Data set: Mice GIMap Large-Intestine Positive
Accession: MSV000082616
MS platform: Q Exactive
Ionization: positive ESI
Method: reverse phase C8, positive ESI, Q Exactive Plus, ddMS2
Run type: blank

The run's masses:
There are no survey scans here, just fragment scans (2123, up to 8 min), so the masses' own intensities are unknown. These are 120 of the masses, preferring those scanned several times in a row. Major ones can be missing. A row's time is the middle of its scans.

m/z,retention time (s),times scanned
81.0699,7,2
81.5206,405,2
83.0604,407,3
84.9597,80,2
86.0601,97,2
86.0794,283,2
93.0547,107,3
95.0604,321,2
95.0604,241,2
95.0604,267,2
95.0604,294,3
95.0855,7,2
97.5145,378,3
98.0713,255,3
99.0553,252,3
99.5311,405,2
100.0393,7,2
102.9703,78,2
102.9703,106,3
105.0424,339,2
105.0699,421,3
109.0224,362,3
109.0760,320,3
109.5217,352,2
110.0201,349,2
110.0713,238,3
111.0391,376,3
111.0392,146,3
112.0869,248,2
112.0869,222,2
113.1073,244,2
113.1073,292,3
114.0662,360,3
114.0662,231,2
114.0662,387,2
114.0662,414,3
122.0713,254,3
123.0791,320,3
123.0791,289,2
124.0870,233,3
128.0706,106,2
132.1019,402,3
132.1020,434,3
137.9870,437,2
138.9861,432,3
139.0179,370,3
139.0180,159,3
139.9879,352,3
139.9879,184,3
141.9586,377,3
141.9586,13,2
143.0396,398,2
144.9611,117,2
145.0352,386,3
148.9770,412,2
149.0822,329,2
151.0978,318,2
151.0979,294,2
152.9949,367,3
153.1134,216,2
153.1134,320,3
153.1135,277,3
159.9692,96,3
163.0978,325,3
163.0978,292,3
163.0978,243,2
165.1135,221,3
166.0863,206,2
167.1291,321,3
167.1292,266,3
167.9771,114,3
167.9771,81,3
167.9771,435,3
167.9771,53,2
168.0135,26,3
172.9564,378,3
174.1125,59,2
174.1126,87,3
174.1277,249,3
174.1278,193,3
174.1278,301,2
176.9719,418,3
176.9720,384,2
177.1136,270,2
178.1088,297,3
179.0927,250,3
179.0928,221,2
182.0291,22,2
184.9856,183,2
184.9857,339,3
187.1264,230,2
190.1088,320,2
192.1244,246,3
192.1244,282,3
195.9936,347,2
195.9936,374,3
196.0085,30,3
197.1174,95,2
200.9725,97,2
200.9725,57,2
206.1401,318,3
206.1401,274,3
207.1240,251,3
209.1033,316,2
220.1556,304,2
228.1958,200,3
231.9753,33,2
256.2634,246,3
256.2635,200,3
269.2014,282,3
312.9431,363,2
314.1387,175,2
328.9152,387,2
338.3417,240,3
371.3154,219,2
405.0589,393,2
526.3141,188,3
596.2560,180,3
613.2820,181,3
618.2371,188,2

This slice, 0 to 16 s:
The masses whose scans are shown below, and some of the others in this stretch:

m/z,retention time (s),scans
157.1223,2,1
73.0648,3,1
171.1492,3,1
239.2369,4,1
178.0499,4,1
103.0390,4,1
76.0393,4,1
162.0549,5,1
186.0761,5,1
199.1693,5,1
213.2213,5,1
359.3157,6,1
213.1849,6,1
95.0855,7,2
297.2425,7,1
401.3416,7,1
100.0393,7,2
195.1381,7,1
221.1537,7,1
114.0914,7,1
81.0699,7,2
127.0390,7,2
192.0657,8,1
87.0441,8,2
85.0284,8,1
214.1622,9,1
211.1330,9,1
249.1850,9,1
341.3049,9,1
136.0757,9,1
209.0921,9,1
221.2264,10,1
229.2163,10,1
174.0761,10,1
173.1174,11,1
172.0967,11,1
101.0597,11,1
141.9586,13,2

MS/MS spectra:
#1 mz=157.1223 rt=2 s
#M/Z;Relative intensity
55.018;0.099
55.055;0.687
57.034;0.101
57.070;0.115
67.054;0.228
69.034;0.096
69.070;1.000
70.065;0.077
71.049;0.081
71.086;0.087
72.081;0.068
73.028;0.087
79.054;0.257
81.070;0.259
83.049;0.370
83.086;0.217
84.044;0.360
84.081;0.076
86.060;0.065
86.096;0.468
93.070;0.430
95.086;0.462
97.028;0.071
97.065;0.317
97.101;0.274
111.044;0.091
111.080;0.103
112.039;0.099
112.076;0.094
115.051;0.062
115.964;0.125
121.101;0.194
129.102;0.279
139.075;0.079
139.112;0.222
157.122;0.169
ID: Mass differences fit H2O to 139.112, 2 H2O to 121.101, C2H6O to 111.080, C2H4O2 to 97.101. Fragments with one fitting formula: 139.112 C9H15O+, 129.102 C6H13N2O+, 112.076 C6H10NO+, 111.080 C7H11O+, 97.101 C7H13+, 97.065 C6H9O+, 95.086 C7H11+, 86.096 C5H12N+, 86.060 C4H8NO+, 84.081 C5H10N+, 84.044 C4H6NO+, 83.086 C6H11+, 83.049 C5H7O+, 81.070 C6H9+, 73.028 C3H5O2+, 71.086 C5H11+, 71.049 C4H7O+, 69.070 C5H9+, 69.034 C4H5O+, 67.054 C5H7+, 57.070 C4H9+, 57.034 C3H5O+, 55.055 C4H7+, 55.018 C3H3O+. Possible markers: 86.096 (leucine or isoleucine immonium), 84.044 (glutamate or glutamine fragment).

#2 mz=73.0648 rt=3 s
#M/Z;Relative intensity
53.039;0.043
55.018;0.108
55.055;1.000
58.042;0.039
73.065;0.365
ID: Likely formula C4H8O ([M+H]+, ion C4H9O+). (p = 0.95).
Peak assignments:
- 73.065 precursor
- 55.055 C4H7+ (H2O lost)
Structure candidates for C4H8O [M+H]+, most likely first:
- 0.47 Butanone, CCC(C)=O
- 0.11 2-methylpropanal, CC(C)C=O
- 0.42 something else

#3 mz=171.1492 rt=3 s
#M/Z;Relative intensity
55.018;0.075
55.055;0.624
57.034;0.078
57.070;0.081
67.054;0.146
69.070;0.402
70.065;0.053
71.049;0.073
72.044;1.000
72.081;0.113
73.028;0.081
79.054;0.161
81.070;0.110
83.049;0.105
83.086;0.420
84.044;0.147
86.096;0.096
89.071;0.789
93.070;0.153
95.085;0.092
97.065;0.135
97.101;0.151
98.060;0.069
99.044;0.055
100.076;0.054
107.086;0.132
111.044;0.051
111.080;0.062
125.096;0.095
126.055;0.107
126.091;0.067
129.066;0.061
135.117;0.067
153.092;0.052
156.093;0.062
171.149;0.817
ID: Likely formula C9H18N2O ([M+H]+, ion C9H19N2O+). (p = 0.88).
Peak assignments:
- 171.149 precursor
- 126.091 C7H12NO+ (C2H7N lost)
- 125.096 C8H13O+ (CH6N2 lost)
- 111.080 C7H11O+ (C2H8N2 lost)
- 107.086 C8H11+
- 100.076 C5H10NO+ (C4H9N lost)
- 98.060 C5H8NO+ (C4H11N lost)
- 97.101 C7H13+ (C2H6N2O lost)
- 97.065 C6H9O+ (C3H10N2 lost)
- 95.085 C7H11+ (C2H8N2O lost)
- 93.070 C7H9+
- 89.071 C3H9N2O+ (C6H10 lost)
- 86.096 C5H12N+ (C4H7NO lost)
- 84.044 C4H6NO+ (C5H13N lost)
- 83.086 C6H11+ (C3H8N2O lost)
- 83.049 C5H7O+ (C4H12N2 lost)
- 81.070 C6H9+ (C3H10N2O lost)
- 79.054 C6H7+
- 72.081 C4H10N+ (C5H9NO lost)
- 72.044 C3H6NO+ (C6H13N lost)
- 71.049 C4H7O+ (C5H12N2 lost)
- 70.065 C4H8N+ (C5H11NO lost)
- 69.070 C5H9+ (C4H10N2O lost)
- 67.054 C5H7+ (C4H12N2O lost)
- 57.070 C4H9+ (C5H10N2O lost)
- 57.034 C3H5O+ (C6H14N2 lost)
- 55.055 C4H7+ (C5H12N2O lost)
- 55.018 C3H3O+ (C6H16N2 lost)

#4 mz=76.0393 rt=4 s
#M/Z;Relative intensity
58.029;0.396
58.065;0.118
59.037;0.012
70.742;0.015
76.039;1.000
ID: [M+H]+ of C2H5NO2, probably Glycine, NCC(=O)O. (p = 0.84). Class: Carboxylic acids and derivatives. This scan alone may not settle the call.
Peak assignments:
- 76.039 precursor
- 58.029 C2H4NO+ (H2O lost)
Structure candidates for C2H5NO2 [M+H]+, most likely first:
- 0.84 Glycine, NCC(=O)O
- 0.16 something else

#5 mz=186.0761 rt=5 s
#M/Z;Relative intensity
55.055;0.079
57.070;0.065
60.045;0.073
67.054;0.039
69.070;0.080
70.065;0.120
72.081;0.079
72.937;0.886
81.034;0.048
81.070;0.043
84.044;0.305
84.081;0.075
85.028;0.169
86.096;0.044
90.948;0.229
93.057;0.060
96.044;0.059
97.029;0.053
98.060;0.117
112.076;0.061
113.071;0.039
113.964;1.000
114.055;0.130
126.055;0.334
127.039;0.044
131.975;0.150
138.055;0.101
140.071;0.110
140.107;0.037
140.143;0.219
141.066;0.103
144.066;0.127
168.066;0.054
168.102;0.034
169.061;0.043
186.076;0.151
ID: Ion formula C8H12NO4+; adduct and structure open. Some main peaks are unassigned, so the spectrum may be mixed.

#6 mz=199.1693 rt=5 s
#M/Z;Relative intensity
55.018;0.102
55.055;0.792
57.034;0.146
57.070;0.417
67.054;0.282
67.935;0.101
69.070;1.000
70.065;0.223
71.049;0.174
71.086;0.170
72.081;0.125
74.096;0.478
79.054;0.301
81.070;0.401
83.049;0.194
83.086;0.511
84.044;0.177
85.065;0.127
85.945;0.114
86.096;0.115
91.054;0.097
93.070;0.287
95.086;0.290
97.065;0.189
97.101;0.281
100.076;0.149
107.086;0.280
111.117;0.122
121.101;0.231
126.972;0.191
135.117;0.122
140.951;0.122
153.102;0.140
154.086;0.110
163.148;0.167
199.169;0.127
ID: Mass differences fit 2 H2O to 163.148. Fragments with one fitting formula: 111.117 C8H15+, 97.101 C7H13+, 97.065 C6H9O+, 95.086 C7H11+, 85.065 C5H9O+, 83.086 C6H11+, 83.049 C5H7O+, 81.070 C6H9+, 71.086 C5H11+, 71.049 C4H7O+, 69.070 C5H9+, 67.054 C5H7+, 57.070 C4H9+, 57.034 C3H5O+, 55.055 C4H7+, 55.018 C3H3O+.

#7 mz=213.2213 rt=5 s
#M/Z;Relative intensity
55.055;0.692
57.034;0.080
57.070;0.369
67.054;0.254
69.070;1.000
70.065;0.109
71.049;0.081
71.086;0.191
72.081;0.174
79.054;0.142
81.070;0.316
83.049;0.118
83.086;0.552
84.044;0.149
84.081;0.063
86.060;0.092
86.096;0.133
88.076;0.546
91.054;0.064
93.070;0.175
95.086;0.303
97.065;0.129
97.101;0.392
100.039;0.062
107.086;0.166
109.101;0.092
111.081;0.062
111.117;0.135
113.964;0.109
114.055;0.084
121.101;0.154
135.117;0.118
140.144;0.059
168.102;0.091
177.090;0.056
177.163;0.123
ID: Fragments with one fitting formula: 140.144 C9H18N+, 111.117 C8H15+, 97.101 C7H13+, 83.086 C6H11+, 71.086 C5H11+, 71.049 C4H7O+, 69.070 C5H9+, 57.070 C4H9+, 57.034 C3H5O+, 55.055 C4H7+.

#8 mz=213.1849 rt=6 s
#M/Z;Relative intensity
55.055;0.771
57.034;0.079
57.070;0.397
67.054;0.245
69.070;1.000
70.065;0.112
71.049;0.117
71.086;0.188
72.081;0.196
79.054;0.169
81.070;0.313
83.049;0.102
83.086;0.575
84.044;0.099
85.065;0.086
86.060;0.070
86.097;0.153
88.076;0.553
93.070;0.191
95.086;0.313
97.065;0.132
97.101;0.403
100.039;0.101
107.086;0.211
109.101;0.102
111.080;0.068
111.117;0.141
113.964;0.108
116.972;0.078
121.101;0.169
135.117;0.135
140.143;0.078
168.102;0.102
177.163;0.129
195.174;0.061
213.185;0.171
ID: Mass differences fit 2 H2O to 177.163. Fragments with one fitting formula: 140.143 C9H18N+, 111.117 C8H15+, 111.080 C7H11O+, 109.101 C8H13+, 97.101 C7H13+, 97.065 C6H9O+, 95.086 C7H11+, 85.065 C5H9O+, 83.086 C6H11+, 83.049 C5H7O+, 81.070 C6H9+, 71.086 C5H11+, 71.049 C4H7O+, 69.070 C5H9+, 67.054 C5H7+, 57.070 C4H9+, 57.034 C3H5O+, 55.055 C4H7+.

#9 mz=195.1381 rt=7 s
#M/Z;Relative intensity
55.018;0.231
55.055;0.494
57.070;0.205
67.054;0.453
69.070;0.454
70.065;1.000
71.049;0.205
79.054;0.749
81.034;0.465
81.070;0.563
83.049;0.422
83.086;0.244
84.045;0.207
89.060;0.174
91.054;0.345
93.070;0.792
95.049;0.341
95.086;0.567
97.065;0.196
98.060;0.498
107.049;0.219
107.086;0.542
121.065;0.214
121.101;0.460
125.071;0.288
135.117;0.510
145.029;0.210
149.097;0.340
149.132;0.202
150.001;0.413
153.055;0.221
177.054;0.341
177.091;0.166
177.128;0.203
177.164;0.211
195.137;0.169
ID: Mass differences fit H2O to 177.128, CH2O2 to 149.132, C2H6O to 149.097, C2H4O2 to 135.117. Fragments with one fitting formula: 149.132 C11H17+, 135.117 C10H15+, 125.071 C6H9N2O+, 121.101 C9H13+, 121.065 C8H9O+, 107.086 C8H11+, 107.049 C7H7O+, 97.065 C6H9O+, 95.086 C7H11+, 95.049 C6H7O+, 93.070 C7H9+, 91.054 C7H7+, 89.060 C4H9O2+, 83.086 C6H11+, 83.049 C5H7O+, 81.070 C6H9+, 81.034 C5H5O+, 79.054 C6H7+, 71.049 C4H7O+, 69.070 C5H9+, 67.054 C5H7+, 57.070 C4H9+, 55.055 C4H7+, 55.018 C3H3O+. Possible markers: 91.054 (benzyl or tropylium), 89.060 (polyethylene glycol unit).

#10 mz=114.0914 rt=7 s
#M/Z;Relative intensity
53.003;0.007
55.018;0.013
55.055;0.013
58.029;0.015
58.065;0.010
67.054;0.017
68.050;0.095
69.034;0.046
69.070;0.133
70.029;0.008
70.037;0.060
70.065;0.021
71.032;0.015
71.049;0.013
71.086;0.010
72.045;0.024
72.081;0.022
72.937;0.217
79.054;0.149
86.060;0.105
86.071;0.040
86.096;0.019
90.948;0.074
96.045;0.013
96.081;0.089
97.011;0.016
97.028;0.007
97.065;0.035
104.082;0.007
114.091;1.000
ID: [M+H]+ of C6H11NO; best candidate, uncertain: Caprolactam, OC1=NCCCCC1. (p = 0.68).
Peak assignments:
- 114.091 precursor
- 97.065 C6H9O+ (NH3 lost)
- 96.081 C6H10N+ (H2O lost)
- 86.096 C5H12N+ (CO lost)
- 86.060 C4H8NO+ (C2H4 lost)
- 79.054 C6H7+ (H2O + NH3 lost)
- 72.081 C4H10N+ (C2H2O lost)
- 72.045 C3H6NO+ (C3H6 lost)
- 71.086 C5H11+ (HNCO lost)
- 71.049 C4H7O+ (C2H5N lost)
- 70.065 C4H8N+ (C2H4O lost)
- 69.070 C5H9+ (CH3NO lost)
- 69.034 C4H5O+ (C2H7N lost)
- 68.050 C4H6N+ (C2H6O lost)
- 67.054 C5H7+ (CH5NO lost)
- 58.065 C3H8N+ (C3H4O lost)
- 58.029 C2H4NO+ (C4H8 lost)
- 55.055 C4H7+ (C2H5NO lost)
- 55.018 C3H3O+ (C3H9N lost)
Structure candidates, most likely first:
- 0.68 Caprolactam, OC1=NCCCCC1 as [M+H]+
- 0.04 Aminocaproic acid, NCCCCCC(=O)O as [M+H-H2O]+
- 0.28 something else

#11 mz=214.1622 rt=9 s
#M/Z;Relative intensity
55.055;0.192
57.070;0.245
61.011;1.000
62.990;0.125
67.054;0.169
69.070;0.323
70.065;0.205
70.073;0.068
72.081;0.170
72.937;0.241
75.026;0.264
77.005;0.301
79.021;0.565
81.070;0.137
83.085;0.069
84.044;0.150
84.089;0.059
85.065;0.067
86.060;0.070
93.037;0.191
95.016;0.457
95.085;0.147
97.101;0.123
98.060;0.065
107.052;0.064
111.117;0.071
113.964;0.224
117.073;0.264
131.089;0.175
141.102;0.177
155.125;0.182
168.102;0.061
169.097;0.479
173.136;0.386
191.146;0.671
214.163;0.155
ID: Tentative composition C12H24NS+. The call may need more than this one scan. (p = 0.67).
Peak assignments:
- 214.163 precursor
- 173.136 C10H21S+ (C2H3N lost)
- 131.089 C7H15S+ (C5H9N lost)
- 117.073 C6H13S+ (C6H11N lost)
- 111.117 C8H15+ (C4H9NS lost)
- 97.101 C7H13+ (C5H11NS lost)
- 95.085 C7H11+ (C5H13NS lost)
- 83.085 C6H11+ (C6H13NS lost)
- 81.070 C6H9+ (C6H15NS lost)
- 75.026 C3H7S+ (C9H17N lost)
- 72.081 C4H10N+ (C8H14S lost)
- 70.065 C4H8N+ (C8H16S lost)
- 69.070 C5H9+ (C7H15NS lost)
- 67.054 C5H7+ (C7H17NS lost)
- 61.011 C2H5S+ (C10H19N lost)
- 57.070 C4H9+ (C8H15NS lost)
- 55.055 C4H7+ (C8H17NS lost)

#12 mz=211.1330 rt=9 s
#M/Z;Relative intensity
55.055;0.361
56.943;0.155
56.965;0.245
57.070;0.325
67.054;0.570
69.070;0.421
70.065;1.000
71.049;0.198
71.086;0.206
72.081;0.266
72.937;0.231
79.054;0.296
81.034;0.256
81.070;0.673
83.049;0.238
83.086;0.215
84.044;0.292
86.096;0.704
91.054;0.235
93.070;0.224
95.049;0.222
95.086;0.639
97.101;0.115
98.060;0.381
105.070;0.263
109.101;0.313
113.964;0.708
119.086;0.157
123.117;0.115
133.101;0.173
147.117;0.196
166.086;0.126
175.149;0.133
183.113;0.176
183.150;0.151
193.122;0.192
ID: Mass differences fit H2O to 193.122, CH2O2 + H2O to 147.117. Fragments with one fitting formula: 166.086 C9H12NO2+, 147.117 C11H15+, 133.101 C10H13+, 123.117 C9H15+, 119.086 C9H11+, 109.101 C8H13+, 105.070 C8H9+, 97.101 C7H13+, 95.086 C7H11+, 95.049 C6H7O+, 93.070 C7H9+, 91.054 C7H7+, 86.096 C5H12N+, 83.086 C6H11+, 83.049 C5H7O+, 81.070 C6H9+, 81.034 C5H5O+, 79.054 C6H7+, 72.081 C4H10N+, 71.086 C5H11+, 71.049 C4H7O+, 69.070 C5H9+, 67.054 C5H7+, 57.070 C4H9+, 55.055 C4H7+. Possible markers: 91.054 (benzyl or tropylium), 86.096 (leucine or isoleucine immonium).

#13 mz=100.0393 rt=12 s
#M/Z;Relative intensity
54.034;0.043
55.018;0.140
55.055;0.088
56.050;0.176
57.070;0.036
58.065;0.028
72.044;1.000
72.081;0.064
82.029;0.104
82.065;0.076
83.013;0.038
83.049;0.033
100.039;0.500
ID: [M+H]+ of C4H5NO2; best candidate, uncertain: Succinimide, O=C1CCC(=O)N1. (p = 0.56).
Peak assignments:
- 100.039 precursor
- 82.029 C4H4NO+ (H2O lost)
- 72.044 C3H6NO+ (CO lost)
- 56.050 C3H6N+ (CO2 lost)
- 55.018 C3H3O+ (CH3NO lost)
- 54.034 C3H4N+ (CH2O2 lost)
Structure candidates for C4H5NO2 [M+H]+, most likely first:
- 0.56 Succinimide, O=C1CCC(=O)N1
- 0.12 5-iminooxolan-2-one, N=C1CCC(=O)O1
- 0.32 something else

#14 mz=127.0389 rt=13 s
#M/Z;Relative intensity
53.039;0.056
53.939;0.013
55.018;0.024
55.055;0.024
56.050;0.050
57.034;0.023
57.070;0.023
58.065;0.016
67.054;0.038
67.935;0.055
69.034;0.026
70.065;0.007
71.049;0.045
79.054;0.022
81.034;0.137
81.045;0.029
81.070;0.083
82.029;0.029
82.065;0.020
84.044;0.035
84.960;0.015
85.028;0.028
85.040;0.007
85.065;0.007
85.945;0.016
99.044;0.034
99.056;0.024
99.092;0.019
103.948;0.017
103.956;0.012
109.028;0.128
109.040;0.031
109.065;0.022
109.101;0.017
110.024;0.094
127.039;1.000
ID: Ion formula C6H7O3+; adduct and structure open.

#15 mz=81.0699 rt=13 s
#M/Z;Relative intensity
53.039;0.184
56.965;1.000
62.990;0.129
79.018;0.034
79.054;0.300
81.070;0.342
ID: Ion formula C6H9+; adduct and structure open. Some main peaks are unassigned, so the spectrum may be mixed.

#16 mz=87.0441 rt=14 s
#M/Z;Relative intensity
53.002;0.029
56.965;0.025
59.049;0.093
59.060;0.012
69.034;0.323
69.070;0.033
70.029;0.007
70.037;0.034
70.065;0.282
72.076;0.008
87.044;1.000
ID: Mass differences fit H2O to 69.034, CO to 59.049. Fragments with one fitting formula: 69.034 C4H5O+, 59.049 C3H7O+.

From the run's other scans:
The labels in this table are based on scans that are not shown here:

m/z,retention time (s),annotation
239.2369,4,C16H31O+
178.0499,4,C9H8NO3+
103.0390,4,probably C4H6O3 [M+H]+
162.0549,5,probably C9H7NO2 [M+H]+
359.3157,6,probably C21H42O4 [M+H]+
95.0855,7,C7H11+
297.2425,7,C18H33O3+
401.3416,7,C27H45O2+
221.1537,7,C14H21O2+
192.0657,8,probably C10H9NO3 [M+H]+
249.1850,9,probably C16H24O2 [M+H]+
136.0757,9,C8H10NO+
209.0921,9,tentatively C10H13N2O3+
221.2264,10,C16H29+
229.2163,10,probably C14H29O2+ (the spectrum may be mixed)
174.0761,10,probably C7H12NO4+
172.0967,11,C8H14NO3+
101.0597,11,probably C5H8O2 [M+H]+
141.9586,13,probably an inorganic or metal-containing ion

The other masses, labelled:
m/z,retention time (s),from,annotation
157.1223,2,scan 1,unassigned
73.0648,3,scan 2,probably C4H8O [M+H]+
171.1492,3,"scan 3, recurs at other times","probably C9H18N2O [M+H]+ (perhaps background, or a peak's tail)"
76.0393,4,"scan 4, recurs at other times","likely Glycine, C2H5NO2 [M+H]+ (perhaps background, or a peak's tail)"
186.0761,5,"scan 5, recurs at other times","probably C8H12NO4+ (the spectrum may be mixed) (perhaps background, or a peak's tail)"
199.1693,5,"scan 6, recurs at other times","unassigned (perhaps background, or a peak's tail)"
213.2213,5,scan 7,unassigned
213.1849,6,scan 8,unassigned
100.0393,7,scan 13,"tentatively Succinimide, C4H5NO2 [M+H]+"
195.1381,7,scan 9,unassigned
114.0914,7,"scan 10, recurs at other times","tentatively Caprolactam, C6H11NO [M+H]+, usually a lab contaminant (perhaps background, or a peak's tail)"
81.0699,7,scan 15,probably C6H9+ (the spectrum may be mixed)
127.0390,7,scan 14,probably C6H7O3+
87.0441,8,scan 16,unassigned
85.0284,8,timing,probably [M+H-H2O]+ of the molecule that gives 103.0390 (C4H6O3)
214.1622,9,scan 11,tentatively C12H24NS+
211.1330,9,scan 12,unassigned
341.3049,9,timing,probably [M+H-H2O]+ of the molecule that gives 359.3157 (C21H42O4)
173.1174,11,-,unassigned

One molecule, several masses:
- At 4 s, 2 masses probably come from one molecule, C4H6O3: 103.0390 [M+H]+ and 85.0284 [M+H-H2O]+.
- At 6 s, 2 masses probably come from one molecule, C21H42O4: 359.3157 [M+H]+ and 341.3049 [M+H-H2O]+.